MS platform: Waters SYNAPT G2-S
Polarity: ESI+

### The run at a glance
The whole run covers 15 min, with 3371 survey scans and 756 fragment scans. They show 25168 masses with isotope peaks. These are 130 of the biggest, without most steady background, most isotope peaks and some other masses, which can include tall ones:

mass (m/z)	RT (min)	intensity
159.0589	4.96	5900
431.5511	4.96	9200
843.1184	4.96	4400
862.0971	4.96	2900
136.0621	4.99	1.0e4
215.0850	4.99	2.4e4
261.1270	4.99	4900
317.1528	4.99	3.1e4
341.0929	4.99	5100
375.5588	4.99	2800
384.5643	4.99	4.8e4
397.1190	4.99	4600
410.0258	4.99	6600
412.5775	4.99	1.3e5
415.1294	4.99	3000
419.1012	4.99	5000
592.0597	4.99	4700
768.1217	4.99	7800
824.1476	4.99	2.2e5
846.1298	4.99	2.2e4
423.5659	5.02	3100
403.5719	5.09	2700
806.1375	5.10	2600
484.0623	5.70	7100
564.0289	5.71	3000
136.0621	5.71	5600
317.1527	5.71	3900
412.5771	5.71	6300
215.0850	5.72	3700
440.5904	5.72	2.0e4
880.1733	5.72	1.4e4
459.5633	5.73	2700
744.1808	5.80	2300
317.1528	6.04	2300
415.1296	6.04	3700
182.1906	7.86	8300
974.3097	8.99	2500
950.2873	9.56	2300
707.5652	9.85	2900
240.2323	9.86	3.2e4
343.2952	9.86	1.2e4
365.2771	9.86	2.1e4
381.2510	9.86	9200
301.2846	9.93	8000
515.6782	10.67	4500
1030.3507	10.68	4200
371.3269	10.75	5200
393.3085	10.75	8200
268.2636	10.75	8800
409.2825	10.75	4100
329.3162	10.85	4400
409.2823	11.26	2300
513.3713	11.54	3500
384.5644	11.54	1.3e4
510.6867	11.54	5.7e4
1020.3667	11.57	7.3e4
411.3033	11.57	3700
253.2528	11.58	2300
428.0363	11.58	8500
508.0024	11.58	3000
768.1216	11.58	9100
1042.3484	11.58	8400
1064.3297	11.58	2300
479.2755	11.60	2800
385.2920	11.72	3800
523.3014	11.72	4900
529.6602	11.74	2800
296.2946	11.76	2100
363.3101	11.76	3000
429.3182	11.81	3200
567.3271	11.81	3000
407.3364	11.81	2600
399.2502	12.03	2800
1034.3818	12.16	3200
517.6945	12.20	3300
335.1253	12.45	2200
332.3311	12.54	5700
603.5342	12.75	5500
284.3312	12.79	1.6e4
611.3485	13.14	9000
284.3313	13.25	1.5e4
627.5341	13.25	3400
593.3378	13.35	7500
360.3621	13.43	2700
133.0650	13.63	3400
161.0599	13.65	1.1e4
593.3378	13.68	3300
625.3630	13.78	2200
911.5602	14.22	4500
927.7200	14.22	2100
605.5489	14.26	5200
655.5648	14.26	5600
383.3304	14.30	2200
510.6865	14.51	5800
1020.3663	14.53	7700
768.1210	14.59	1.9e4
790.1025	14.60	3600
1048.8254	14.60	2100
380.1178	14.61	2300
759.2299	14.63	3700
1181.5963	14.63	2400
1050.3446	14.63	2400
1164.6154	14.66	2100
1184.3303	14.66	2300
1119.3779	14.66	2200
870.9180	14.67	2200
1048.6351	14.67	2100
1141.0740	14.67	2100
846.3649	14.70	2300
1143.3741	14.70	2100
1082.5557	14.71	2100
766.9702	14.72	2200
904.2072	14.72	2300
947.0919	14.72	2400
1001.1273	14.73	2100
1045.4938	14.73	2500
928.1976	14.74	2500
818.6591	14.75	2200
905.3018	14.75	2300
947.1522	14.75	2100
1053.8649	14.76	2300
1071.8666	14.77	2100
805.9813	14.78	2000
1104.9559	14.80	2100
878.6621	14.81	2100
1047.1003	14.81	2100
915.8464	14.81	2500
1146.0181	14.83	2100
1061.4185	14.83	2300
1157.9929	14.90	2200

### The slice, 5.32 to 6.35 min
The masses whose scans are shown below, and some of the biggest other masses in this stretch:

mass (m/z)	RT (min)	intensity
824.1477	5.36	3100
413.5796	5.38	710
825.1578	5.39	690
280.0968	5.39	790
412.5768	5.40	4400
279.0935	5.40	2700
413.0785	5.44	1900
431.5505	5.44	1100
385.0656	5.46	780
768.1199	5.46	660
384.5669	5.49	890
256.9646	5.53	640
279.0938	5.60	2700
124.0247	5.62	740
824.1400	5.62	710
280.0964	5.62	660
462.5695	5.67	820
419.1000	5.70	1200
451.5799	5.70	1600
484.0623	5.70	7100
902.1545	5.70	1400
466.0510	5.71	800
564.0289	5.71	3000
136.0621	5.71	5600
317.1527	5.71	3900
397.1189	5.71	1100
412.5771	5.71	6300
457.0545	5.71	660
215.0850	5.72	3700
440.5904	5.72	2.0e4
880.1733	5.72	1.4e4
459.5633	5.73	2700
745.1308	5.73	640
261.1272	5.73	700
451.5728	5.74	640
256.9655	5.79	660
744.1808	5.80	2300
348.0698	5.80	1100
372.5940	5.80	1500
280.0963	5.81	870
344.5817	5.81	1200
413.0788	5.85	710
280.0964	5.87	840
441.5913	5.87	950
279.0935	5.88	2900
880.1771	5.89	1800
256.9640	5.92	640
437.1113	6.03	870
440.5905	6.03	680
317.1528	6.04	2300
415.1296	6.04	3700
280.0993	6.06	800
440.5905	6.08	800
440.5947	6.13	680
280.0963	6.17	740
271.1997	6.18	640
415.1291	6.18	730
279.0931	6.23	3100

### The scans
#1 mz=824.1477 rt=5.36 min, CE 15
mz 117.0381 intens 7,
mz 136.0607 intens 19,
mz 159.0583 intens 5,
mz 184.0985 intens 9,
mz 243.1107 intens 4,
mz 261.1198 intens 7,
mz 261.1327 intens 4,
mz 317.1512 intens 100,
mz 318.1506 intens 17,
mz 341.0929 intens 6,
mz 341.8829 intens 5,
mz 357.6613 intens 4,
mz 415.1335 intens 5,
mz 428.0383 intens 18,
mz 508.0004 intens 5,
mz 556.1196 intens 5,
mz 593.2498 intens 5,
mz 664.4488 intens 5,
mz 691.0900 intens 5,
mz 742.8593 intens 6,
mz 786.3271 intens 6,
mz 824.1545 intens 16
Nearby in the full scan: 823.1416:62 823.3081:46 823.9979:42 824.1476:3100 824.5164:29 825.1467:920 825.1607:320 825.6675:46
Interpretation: [M+H]+ of C24H40N7O17P3S, probably Propionyl-CoA, CCC(=O)SCCNC(=O)CCNC(=O)C(O)C(C)(C)COP(=O)(O)OP(=O)(O)OCC1OC(n2cnc3c(N)ncnc32)C(O)C1OP(=O)(O)O. Class: Fatty Acyls.
Assigned peaks: m/z 117.0381 C5H9OS+ (*CCSC(=O)CC); m/z 159.0583 C6H11N2OS+; m/z 824.1545 C24H41N7O17P3S+ precursor
Candidates for C24H40N7O17P3S [M+H]+, with the chance of each: Propionyl-CoA, CCC(=O)SCCNC(=O)CCNC(=O)C(O)C(C)(C)COP(=O)(O)OP(=O)(O)OCC1OC(n2cnc3c(N)ncnc32)C(O)C1OP(=O)(O)O, p=77%; CC(=O)CSCCNC(=O)CCNC(=O)C(O)C(C)(C)COP(=O)(O)OP(=O)(O)OCC1OC(n2cnc3c(N)ncnc32)C(O)C1OP(=O)(O)O, p=8%; none of these, p=15%

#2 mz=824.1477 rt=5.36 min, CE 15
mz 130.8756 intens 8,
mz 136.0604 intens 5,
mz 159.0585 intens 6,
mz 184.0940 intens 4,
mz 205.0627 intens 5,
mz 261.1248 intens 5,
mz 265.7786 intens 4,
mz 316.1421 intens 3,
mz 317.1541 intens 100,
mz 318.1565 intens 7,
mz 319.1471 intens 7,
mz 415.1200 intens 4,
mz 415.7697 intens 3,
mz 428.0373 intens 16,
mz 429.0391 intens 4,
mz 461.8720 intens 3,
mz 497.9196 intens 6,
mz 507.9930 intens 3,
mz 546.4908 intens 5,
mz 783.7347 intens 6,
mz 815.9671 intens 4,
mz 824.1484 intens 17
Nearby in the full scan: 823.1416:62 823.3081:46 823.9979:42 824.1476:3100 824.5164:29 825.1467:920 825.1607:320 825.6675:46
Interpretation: [M+H]+ of C24H40N7O17P3S, probably Propionyl-CoA, CCC(=O)SCCNC(=O)CCNC(=O)C(O)C(C)(C)COP(=O)(O)OP(=O)(O)OCC1OC(n2cnc3c(N)ncnc32)C(O)C1OP(=O)(O)O. Class: Fatty Acyls.
Assigned peaks: m/z 159.0585 C6H11N2OS+; m/z 824.1484 C24H41N7O17P3S+ precursor
Candidates for C24H40N7O17P3S [M+H]+, with the chance of each: Propionyl-CoA, CCC(=O)SCCNC(=O)CCNC(=O)C(O)C(C)(C)COP(=O)(O)OP(=O)(O)OCC1OC(n2cnc3c(N)ncnc32)C(O)C1OP(=O)(O)O, p=77%; CC(=O)CSCCNC(=O)CCNC(=O)C(O)C(C)(C)COP(=O)(O)OP(=O)(O)OCC1OC(n2cnc3c(N)ncnc32)C(O)C1OP(=O)(O)O, p=8%; none of these, p=15%

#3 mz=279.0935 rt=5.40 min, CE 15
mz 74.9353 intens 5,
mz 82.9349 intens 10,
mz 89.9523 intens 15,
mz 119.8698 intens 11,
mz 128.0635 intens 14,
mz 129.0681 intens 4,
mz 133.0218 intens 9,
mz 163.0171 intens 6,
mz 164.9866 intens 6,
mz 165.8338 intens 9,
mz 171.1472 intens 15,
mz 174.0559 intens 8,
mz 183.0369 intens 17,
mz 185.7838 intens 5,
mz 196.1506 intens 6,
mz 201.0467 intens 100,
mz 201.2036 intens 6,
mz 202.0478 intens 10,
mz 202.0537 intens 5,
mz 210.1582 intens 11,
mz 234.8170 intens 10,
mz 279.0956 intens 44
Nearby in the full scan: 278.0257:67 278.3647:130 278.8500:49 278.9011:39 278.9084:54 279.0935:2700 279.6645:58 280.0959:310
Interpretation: [M+H]+ of C18H15OP, probably Triphenylphosphine oxide, O=P(c1ccccc1)(c1ccccc1)c1ccccc1. Class: Benzene and substituted derivatives.
Assigned peaks: m/z 201.0467 C12H10OP+ (*P(=O)(c1ccccc1)c1ccccc1)
Candidates for C18H15OP [M+H]+, with the chance of each: Triphenylphosphine oxide, O=P(c1ccccc1)(c1ccccc1)c1ccccc1, p=84%; none of these, p=16%

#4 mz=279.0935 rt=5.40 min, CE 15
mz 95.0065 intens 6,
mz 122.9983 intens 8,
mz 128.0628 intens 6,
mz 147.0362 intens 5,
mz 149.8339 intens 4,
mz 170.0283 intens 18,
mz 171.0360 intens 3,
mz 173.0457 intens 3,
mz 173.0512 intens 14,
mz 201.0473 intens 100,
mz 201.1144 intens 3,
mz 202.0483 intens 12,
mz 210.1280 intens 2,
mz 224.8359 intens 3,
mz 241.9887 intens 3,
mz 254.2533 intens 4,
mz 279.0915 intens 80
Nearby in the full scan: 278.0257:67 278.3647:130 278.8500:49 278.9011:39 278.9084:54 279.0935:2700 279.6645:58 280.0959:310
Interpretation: [M+H]+ of C18H15OP; best candidate, uncertain: Triphenylphosphine oxide, O=P(c1ccccc1)(c1ccccc1)c1ccccc1. Class: Benzene and substituted derivatives.
Assigned peaks: m/z 122.9983 C6H4OP+; m/z 201.0473 C12H10OP+; m/z 279.0915 C18H16OP+ precursor
Candidates for C18H15OP [M+H]+, with the chance of each: Triphenylphosphine oxide, O=P(c1ccccc1)(c1ccccc1)c1ccccc1, p=68%; none of these, p=32%

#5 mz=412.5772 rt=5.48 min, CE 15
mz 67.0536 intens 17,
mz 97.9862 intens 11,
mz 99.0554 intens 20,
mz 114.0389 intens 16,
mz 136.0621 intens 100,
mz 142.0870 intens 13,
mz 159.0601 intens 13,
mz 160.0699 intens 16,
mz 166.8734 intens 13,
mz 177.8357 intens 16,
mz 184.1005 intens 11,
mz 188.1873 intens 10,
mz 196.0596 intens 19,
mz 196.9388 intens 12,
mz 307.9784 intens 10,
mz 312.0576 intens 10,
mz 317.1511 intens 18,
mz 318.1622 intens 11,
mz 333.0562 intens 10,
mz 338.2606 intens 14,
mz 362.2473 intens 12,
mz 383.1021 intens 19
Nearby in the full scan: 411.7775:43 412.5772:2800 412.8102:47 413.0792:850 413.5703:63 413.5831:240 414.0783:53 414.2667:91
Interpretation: No formula scored well. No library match.

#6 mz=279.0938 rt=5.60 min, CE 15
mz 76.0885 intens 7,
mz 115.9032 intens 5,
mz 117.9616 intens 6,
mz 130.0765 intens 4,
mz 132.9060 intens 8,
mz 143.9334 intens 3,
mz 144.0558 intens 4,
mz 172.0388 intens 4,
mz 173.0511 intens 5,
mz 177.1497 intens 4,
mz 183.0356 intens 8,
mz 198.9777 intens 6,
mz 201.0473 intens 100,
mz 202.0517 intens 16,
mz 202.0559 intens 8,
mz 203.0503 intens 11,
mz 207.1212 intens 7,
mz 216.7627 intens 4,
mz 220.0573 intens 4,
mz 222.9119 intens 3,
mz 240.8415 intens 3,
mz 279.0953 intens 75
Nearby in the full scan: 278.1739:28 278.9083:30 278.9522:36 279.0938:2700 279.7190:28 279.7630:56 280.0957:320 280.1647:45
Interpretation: [M+H]+ of C18H15OP, probably Triphenylphosphine oxide, O=P(c1ccccc1)(c1ccccc1)c1ccccc1. Class: Benzene and substituted derivatives. A better scan would help confirm this.
Assigned peaks: m/z 201.0473 C12H10OP+ (*P(=O)(c1ccccc1)c1ccccc1); m/z 279.0953 C18H16OP+ precursor
Candidates for C18H15OP [M+H]+, with the chance of each: Triphenylphosphine oxide, O=P(c1ccccc1)(c1ccccc1)c1ccccc1, p=88%; none of these, p=12%

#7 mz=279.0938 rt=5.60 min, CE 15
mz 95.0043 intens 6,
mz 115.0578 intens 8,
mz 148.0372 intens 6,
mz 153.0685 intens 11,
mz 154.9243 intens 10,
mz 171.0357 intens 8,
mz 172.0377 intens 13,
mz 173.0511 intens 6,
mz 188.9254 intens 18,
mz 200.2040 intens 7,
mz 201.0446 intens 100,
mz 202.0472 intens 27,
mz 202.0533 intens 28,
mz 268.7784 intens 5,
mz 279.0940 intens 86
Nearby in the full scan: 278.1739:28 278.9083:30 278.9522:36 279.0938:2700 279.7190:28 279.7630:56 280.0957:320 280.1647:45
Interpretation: [M+H]+ of C18H15OP; best candidate, uncertain: Triphenylphosphine oxide, O=P(c1ccccc1)(c1ccccc1)c1ccccc1. Class: Benzene and substituted derivatives.
Assigned peaks: m/z 201.0446 C12H10OP+; m/z 279.0940 C18H16OP+ precursor
Candidates for C18H15OP [M+H]+, with the chance of each: Triphenylphosphine oxide, O=P(c1ccccc1)(c1ccccc1)c1ccccc1, p=69%; none of these, p=31%

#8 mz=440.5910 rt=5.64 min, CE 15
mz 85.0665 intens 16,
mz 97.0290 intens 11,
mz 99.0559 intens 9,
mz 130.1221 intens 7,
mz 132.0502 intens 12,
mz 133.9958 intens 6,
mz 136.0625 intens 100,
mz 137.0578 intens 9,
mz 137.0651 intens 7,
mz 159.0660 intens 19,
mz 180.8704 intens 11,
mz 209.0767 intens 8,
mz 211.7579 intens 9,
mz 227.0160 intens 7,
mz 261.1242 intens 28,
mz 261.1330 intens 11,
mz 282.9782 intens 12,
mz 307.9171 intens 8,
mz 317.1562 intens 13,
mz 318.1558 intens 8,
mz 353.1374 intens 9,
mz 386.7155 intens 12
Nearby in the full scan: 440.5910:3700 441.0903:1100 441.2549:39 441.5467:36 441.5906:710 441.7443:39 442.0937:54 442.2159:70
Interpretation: Likely multiply charged ion. This ion alone may not settle the call.

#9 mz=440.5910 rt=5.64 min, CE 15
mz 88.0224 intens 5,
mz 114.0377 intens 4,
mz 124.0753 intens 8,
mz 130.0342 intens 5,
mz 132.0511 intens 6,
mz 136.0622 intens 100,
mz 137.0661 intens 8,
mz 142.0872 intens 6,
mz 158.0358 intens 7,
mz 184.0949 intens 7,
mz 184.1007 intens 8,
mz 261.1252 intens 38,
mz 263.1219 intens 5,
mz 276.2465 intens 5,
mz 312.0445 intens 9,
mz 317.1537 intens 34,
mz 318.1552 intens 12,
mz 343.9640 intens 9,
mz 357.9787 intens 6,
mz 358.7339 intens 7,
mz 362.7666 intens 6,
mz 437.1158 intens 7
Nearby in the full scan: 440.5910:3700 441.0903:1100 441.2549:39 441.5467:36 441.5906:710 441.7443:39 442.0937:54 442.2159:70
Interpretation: Likely multiply charged ion. This ion alone may not settle the call.

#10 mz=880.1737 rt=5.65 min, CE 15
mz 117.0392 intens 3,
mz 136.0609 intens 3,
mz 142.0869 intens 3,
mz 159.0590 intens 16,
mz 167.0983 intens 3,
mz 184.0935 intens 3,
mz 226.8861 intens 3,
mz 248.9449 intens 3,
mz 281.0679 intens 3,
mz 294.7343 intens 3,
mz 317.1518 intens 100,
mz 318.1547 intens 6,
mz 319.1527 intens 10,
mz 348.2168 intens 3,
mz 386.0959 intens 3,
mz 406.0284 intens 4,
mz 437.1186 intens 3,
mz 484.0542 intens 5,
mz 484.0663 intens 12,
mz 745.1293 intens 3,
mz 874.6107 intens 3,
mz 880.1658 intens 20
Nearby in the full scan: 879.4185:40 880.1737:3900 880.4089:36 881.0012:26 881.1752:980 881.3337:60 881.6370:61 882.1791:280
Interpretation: Likely formula C27H44N7O18P3S ([M+H]+, ion C27H45N7O18P3S+).
Assigned peaks: m/z 159.0590 C6H11N2OS+; m/z 880.1658 C27H45N7O18P3S+ precursor

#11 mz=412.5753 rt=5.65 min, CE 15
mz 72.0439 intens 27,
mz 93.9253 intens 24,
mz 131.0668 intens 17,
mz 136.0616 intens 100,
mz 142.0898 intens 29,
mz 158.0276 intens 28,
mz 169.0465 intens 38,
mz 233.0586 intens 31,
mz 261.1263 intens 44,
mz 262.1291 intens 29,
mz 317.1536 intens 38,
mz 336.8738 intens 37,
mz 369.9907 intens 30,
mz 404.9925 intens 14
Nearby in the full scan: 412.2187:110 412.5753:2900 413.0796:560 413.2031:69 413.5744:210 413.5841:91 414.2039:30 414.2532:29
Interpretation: Likely multiply charged ion. This ion alone may not settle the call.

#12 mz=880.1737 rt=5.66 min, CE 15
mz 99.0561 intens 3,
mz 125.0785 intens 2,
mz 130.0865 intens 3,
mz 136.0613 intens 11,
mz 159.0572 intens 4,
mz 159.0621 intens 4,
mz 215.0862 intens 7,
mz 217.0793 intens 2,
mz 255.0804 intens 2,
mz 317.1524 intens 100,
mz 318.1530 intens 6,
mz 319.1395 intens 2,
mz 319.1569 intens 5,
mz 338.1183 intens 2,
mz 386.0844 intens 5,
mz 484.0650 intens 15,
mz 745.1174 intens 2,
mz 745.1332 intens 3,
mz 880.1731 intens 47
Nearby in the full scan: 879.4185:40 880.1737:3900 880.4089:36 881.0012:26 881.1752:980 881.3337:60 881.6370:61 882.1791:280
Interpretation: Likely formula C27H44N7O18P3S ([M+H]+, ion C27H45N7O18P3S+). Class: Fatty Acyls.
Candidates for C27H44N7O18P3S [M+H]+, with the chance of each: CCC(=O)OC1C(OP(=O)(O)O)C(COP(=O)(O)OP(=O)(O)OCC(C)(C)C(O)C(=O)NCCC(=O)NCCSC(=O)CC)OC1n1cnc2c(N)ncnc21 (in silico), p=19%; none of these, p=81%

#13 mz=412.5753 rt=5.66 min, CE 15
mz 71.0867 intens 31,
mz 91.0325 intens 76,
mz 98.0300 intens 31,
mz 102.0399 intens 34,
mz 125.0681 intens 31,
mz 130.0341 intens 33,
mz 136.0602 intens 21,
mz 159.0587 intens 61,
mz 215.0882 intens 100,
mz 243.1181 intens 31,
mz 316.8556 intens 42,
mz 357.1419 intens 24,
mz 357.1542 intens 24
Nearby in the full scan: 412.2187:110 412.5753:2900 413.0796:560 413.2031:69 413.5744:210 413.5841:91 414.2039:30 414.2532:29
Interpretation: Likely multiply charged ion. This ion alone may not settle the call.

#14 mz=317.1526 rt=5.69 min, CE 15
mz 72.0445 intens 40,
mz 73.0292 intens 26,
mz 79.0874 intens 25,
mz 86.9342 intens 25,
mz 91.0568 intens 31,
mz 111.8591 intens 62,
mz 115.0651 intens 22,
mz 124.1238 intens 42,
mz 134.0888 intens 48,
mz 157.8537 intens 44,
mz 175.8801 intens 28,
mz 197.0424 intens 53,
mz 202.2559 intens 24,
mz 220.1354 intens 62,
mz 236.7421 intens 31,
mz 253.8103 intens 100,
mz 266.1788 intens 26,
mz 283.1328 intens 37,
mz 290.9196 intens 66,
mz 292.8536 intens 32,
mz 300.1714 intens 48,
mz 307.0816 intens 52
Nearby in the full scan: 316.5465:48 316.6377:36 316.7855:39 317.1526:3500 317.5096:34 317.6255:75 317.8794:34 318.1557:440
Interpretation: Appears at about the same time as scan 10, whose fragments include this mass, so it may be a piece formed before the scan. From this scan alone: No formula scored well. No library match.

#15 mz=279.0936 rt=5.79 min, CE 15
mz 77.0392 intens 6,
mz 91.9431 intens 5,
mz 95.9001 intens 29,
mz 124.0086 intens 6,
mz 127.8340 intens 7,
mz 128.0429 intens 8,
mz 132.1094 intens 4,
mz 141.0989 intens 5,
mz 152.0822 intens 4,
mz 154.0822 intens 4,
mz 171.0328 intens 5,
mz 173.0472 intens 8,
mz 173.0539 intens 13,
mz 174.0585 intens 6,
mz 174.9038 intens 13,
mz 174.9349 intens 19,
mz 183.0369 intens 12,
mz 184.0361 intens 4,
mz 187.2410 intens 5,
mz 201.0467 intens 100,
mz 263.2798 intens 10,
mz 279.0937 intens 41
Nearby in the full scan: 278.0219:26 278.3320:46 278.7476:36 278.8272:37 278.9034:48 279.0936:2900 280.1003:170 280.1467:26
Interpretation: [M+H]+ of C18H15OP; best candidate, uncertain: Triphenylphosphine oxide, O=P(c1ccccc1)(c1ccccc1)c1ccccc1. Class: Benzene and substituted derivatives.
Assigned peaks: m/z 201.0467 C12H10OP+; m/z 279.0937 C18H16OP+ precursor
Candidates for C18H15OP [M+H]+, with the chance of each: Triphenylphosphine oxide, O=P(c1ccccc1)(c1ccccc1)c1ccccc1, p=61%; none of these, p=39%

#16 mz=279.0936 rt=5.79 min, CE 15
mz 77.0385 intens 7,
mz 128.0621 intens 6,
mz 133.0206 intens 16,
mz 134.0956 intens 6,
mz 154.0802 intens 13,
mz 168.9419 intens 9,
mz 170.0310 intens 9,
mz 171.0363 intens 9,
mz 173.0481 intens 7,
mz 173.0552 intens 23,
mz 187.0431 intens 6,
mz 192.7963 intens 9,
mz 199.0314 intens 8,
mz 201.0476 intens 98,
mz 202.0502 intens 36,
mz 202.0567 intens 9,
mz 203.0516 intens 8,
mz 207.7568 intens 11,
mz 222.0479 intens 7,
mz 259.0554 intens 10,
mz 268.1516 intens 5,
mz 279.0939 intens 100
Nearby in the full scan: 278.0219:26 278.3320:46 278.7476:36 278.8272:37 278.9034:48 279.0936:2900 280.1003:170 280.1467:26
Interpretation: C18H15OP, seen as [M+H]+; assigned to Triphenylphosphine oxide, O=P(c1ccccc1)(c1ccccc1)c1ccccc1. Class: Benzene and substituted derivatives.
Assigned peaks: m/z 199.0314 C12H8OP+; m/z 201.0476 C12H10OP+ (*P(=O)(c1ccccc1)c1ccccc1); m/z 279.0939 C18H16OP+ precursor
Candidates for C18H15OP [M+H]+, with the chance of each: Triphenylphosphine oxide, O=P(c1ccccc1)(c1ccccc1)c1ccccc1, p=95%; none of these, p=5%

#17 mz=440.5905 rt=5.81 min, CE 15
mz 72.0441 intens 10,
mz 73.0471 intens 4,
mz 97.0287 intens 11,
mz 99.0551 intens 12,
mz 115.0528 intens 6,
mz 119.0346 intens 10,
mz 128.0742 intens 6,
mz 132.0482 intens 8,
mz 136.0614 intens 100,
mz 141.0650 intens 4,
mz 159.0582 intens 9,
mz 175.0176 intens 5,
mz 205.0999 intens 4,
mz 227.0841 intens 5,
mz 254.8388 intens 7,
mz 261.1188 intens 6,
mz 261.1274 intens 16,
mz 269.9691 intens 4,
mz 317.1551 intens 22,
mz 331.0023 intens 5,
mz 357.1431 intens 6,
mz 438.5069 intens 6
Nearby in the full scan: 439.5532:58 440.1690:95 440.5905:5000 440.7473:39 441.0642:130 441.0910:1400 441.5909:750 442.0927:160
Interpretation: Likely multiply charged ion. This ion alone may not settle the call.

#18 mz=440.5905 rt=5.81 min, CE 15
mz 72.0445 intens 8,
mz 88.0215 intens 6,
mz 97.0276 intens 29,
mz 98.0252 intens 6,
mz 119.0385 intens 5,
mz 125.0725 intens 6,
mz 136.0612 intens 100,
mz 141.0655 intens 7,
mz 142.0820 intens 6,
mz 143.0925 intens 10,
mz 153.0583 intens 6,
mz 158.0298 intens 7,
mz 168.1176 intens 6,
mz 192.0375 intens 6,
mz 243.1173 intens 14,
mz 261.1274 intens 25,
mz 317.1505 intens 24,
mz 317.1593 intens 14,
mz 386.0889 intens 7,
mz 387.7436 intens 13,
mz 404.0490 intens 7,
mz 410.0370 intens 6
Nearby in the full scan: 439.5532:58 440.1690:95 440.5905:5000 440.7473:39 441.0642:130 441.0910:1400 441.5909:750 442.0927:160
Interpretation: Likely multiply charged ion. This ion alone may not settle the call.

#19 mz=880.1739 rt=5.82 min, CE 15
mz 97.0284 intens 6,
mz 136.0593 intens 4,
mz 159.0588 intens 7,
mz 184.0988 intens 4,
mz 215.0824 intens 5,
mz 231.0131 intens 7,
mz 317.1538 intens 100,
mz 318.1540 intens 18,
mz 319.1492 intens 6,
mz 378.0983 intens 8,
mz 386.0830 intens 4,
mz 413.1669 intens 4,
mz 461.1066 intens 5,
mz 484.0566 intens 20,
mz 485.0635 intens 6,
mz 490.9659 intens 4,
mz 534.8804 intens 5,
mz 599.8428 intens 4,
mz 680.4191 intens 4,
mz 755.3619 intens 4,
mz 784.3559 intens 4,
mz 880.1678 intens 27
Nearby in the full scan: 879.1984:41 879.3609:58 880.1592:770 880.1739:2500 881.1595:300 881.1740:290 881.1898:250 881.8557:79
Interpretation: Likely formula C27H44N7O18P3S ([M+H]+, ion C27H45N7O18P3S+). Class: Fatty Acyls.
Assigned peaks: m/z 97.0284 C5H5O2+; m/z 159.0588 C6H11N2OS+; m/z 880.1678 C27H45N7O18P3S+ precursor
Candidates for C27H44N7O18P3S [M+H]+, with the chance of each: CCC(=O)OC1C(OP(=O)(O)O)C(COP(=O)(O)OP(=O)(O)OCC(C)(C)C(O)C(=O)NCCC(=O)NCCSC(=O)CC)OC1n1cnc2c(N)ncnc21 (in silico), p=13%; none of these, p=87%

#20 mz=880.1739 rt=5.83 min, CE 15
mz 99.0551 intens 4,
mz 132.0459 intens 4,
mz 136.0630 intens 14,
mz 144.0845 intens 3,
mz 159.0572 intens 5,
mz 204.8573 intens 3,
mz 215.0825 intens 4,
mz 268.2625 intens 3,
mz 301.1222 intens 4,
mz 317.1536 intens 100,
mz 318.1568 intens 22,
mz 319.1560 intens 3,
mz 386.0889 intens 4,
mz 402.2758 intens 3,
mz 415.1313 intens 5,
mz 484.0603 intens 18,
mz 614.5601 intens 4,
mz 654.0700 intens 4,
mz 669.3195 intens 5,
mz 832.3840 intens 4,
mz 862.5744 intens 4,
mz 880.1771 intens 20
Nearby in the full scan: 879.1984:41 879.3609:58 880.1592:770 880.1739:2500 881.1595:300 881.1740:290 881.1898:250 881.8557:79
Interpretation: Likely formula C27H44N7O18P3S ([M+H]+, ion C27H45N7O18P3S+). Class: Fatty Acyls.
Assigned peaks: m/z 99.0551 C4H7N2O+; m/z 880.1771 C27H45N7O18P3S+ precursor

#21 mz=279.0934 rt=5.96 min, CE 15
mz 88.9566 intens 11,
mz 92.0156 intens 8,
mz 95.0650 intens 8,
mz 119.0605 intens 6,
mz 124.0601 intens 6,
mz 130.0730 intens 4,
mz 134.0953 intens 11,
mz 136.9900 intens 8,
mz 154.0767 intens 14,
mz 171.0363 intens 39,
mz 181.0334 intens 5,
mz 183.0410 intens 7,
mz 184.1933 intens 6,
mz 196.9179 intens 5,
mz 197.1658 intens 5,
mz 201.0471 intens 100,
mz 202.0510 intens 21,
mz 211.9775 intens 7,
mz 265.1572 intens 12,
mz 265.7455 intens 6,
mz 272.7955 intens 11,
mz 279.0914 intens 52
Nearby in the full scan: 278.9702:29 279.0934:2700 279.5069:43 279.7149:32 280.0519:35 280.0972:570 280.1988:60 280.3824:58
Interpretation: C18H15OP, seen as [M+H]+; assigned to Triphenylphosphine oxide, O=P(c1ccccc1)(c1ccccc1)c1ccccc1.
Assigned peaks: m/z 201.0471 C12H10OP+ (*P(=O)(c1ccccc1)c1ccccc1); m/z 279.0914 C18H16OP+ precursor
Candidates for C18H15OP [M+H]+, with the chance of each: Triphenylphosphine oxide, O=P(c1ccccc1)(c1ccccc1)c1ccccc1, p=95%; none of these, p=5%

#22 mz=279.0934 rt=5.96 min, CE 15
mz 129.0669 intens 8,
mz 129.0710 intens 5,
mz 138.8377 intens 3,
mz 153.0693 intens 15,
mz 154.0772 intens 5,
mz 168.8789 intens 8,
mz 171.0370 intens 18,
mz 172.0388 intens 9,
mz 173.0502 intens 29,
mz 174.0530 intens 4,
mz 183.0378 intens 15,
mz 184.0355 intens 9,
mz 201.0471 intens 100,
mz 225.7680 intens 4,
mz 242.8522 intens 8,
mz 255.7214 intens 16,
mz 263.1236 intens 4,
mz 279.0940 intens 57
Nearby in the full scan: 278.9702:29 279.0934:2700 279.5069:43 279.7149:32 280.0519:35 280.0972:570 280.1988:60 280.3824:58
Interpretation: [M+H]+ of C18H15OP; best candidate, uncertain: Triphenylphosphine oxide, O=P(c1ccccc1)(c1ccccc1)c1ccccc1. Class: Benzene and substituted derivatives. A better scan would help confirm this.
Assigned peaks: m/z 201.0471 C12H10OP+; m/z 279.0940 C18H16OP+ precursor
Candidates for C18H15OP [M+H]+, with the chance of each: Triphenylphosphine oxide, O=P(c1ccccc1)(c1ccccc1)c1ccccc1, p=58%; none of these, p=42%

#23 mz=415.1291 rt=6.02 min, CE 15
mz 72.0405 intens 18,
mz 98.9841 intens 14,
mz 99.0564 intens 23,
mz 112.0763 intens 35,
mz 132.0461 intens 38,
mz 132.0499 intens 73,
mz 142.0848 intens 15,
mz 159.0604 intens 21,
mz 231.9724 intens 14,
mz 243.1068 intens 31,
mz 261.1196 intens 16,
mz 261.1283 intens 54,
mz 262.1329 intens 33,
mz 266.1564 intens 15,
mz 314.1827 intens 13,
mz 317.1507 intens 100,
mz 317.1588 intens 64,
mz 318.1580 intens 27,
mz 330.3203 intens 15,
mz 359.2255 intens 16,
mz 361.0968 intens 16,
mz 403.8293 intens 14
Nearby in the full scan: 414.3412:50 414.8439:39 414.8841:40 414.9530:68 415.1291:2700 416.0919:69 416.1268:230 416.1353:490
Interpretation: Neutral losses: 3 H2O to 361.0968, H3PO4 to 317.1507. No formula scored well. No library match.

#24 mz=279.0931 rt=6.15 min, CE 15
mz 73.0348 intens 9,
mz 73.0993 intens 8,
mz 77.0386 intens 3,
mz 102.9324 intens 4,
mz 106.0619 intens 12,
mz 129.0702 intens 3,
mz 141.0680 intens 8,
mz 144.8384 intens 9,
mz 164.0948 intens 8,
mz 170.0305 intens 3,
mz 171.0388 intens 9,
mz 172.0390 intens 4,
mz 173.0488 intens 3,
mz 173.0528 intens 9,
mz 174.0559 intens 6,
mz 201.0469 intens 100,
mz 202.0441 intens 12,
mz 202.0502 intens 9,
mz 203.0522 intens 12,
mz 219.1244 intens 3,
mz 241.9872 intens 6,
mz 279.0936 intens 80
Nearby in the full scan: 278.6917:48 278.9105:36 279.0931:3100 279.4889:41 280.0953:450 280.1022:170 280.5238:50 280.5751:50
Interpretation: [M+H]+ of C18H15OP, probably Triphenylphosphine oxide, O=P(c1ccccc1)(c1ccccc1)c1ccccc1.
Assigned peaks: m/z 201.0469 C12H10OP+ (*P(=O)(c1ccccc1)c1ccccc1); m/z 279.0936 C18H16OP+ precursor
Candidates for C18H15OP [M+H]+, with the chance of each: Triphenylphosphine oxide, O=P(c1ccccc1)(c1ccccc1)c1ccccc1, p=86%; none of these, p=14%

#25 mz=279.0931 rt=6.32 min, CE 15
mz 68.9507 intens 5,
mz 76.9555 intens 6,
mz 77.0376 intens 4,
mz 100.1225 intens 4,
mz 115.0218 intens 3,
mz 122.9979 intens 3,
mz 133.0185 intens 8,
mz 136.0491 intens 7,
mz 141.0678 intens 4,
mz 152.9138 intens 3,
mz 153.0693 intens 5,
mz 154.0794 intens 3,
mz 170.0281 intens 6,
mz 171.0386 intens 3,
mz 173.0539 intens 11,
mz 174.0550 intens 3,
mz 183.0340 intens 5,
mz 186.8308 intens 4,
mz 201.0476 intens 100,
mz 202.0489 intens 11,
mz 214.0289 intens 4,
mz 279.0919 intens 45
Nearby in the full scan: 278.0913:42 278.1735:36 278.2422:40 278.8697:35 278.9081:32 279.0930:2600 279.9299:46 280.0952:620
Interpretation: [M+H]+ of C18H15OP; best candidate, uncertain: Triphenylphosphine oxide, O=P(c1ccccc1)(c1ccccc1)c1ccccc1.
Assigned peaks: m/z 201.0476 C12H10OP+; m/z 279.0919 C18H16OP+ precursor
Candidates for C18H15OP [M+H]+, with the chance of each: Triphenylphosphine oxide, O=P(c1ccccc1)(c1ccccc1)c1ccccc1, p=69%; none of these, p=31%

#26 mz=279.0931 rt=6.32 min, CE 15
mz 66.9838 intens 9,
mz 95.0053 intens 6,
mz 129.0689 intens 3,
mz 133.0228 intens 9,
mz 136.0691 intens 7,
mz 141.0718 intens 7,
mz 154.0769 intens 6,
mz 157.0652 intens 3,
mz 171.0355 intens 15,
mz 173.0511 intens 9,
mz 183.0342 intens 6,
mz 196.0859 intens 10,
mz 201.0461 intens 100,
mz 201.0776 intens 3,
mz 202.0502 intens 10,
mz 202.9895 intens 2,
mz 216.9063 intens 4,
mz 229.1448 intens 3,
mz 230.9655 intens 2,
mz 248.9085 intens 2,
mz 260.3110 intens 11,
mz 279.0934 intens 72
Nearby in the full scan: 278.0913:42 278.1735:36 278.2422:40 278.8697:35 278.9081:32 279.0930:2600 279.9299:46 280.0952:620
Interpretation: [M+H]+ of C18H15OP; best candidate, uncertain: Triphenylphosphine oxide, O=P(c1ccccc1)(c1ccccc1)c1ccccc1. Class: Benzene and substituted derivatives.
Assigned peaks: m/z 201.0461 C12H10OP+; m/z 279.0934 C18H16OP+ precursor
Candidates for C18H15OP [M+H]+, with the chance of each: Triphenylphosphine oxide, O=P(c1ccccc1)(c1ccccc1)c1ccccc1, p=68%; none of these, p=32%

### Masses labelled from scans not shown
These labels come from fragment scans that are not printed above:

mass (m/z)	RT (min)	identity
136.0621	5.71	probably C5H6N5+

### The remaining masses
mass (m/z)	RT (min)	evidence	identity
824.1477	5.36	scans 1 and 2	likely Propionyl-CoA, C24H40N7O17P3S [M+H]+
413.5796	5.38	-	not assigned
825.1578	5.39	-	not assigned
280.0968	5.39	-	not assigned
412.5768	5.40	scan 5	not assigned
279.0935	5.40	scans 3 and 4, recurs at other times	likely Triphenylphosphine oxide, C18H15OP [M+H]+, usually a lab contaminant (perhaps background, or a peak's tail)
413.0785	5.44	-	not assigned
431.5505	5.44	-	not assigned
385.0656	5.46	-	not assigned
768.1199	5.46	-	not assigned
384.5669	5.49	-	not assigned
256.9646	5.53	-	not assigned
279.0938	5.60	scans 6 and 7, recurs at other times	likely Triphenylphosphine oxide, C18H15OP [M+H]+, usually a lab contaminant (perhaps background, or a peak's tail)
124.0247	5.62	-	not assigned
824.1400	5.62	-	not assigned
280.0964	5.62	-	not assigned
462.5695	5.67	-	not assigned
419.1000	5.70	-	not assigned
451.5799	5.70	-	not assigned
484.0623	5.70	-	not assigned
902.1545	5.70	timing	probably [M+Na]+ of the molecule that gives 880.1733 (C27H44N7O18P3S)
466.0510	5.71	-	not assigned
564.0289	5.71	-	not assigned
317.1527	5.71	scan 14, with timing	probably an in-source fragment of the molecule that gives 880.1733 (C27H44N7O18P3S)
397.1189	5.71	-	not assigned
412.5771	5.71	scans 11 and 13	probably a multiply charged ion
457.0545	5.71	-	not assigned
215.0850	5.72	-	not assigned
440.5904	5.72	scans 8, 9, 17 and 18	probably a multiply charged ion
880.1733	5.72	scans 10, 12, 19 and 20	probably C27H44N7O18P3S [M+H]+
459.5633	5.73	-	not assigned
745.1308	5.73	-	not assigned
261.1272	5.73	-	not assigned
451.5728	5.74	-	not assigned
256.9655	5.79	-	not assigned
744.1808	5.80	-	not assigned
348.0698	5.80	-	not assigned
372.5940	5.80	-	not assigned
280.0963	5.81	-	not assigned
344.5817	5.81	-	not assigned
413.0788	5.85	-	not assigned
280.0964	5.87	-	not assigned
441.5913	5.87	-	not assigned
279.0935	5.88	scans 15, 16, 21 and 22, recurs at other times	Triphenylphosphine oxide, C18H15OP [M+H]+, usually a lab contaminant (perhaps background, or a peak's tail)
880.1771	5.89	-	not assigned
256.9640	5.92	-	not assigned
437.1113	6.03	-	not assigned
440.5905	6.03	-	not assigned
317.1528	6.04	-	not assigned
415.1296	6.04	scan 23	not assigned
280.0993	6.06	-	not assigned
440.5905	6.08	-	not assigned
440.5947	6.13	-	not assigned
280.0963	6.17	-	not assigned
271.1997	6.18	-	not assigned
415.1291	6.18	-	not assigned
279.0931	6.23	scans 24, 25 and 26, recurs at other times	likely Triphenylphosphine oxide, C18H15OP [M+H]+, usually a lab contaminant (perhaps background, or a peak's tail)

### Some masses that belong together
- At 5.72 min, 3 masses probably come from one molecule, C27H44N7O18P3S: 880.1733 [M+H]+, 902.1545 [M+Na]+ and 317.1527 fragment.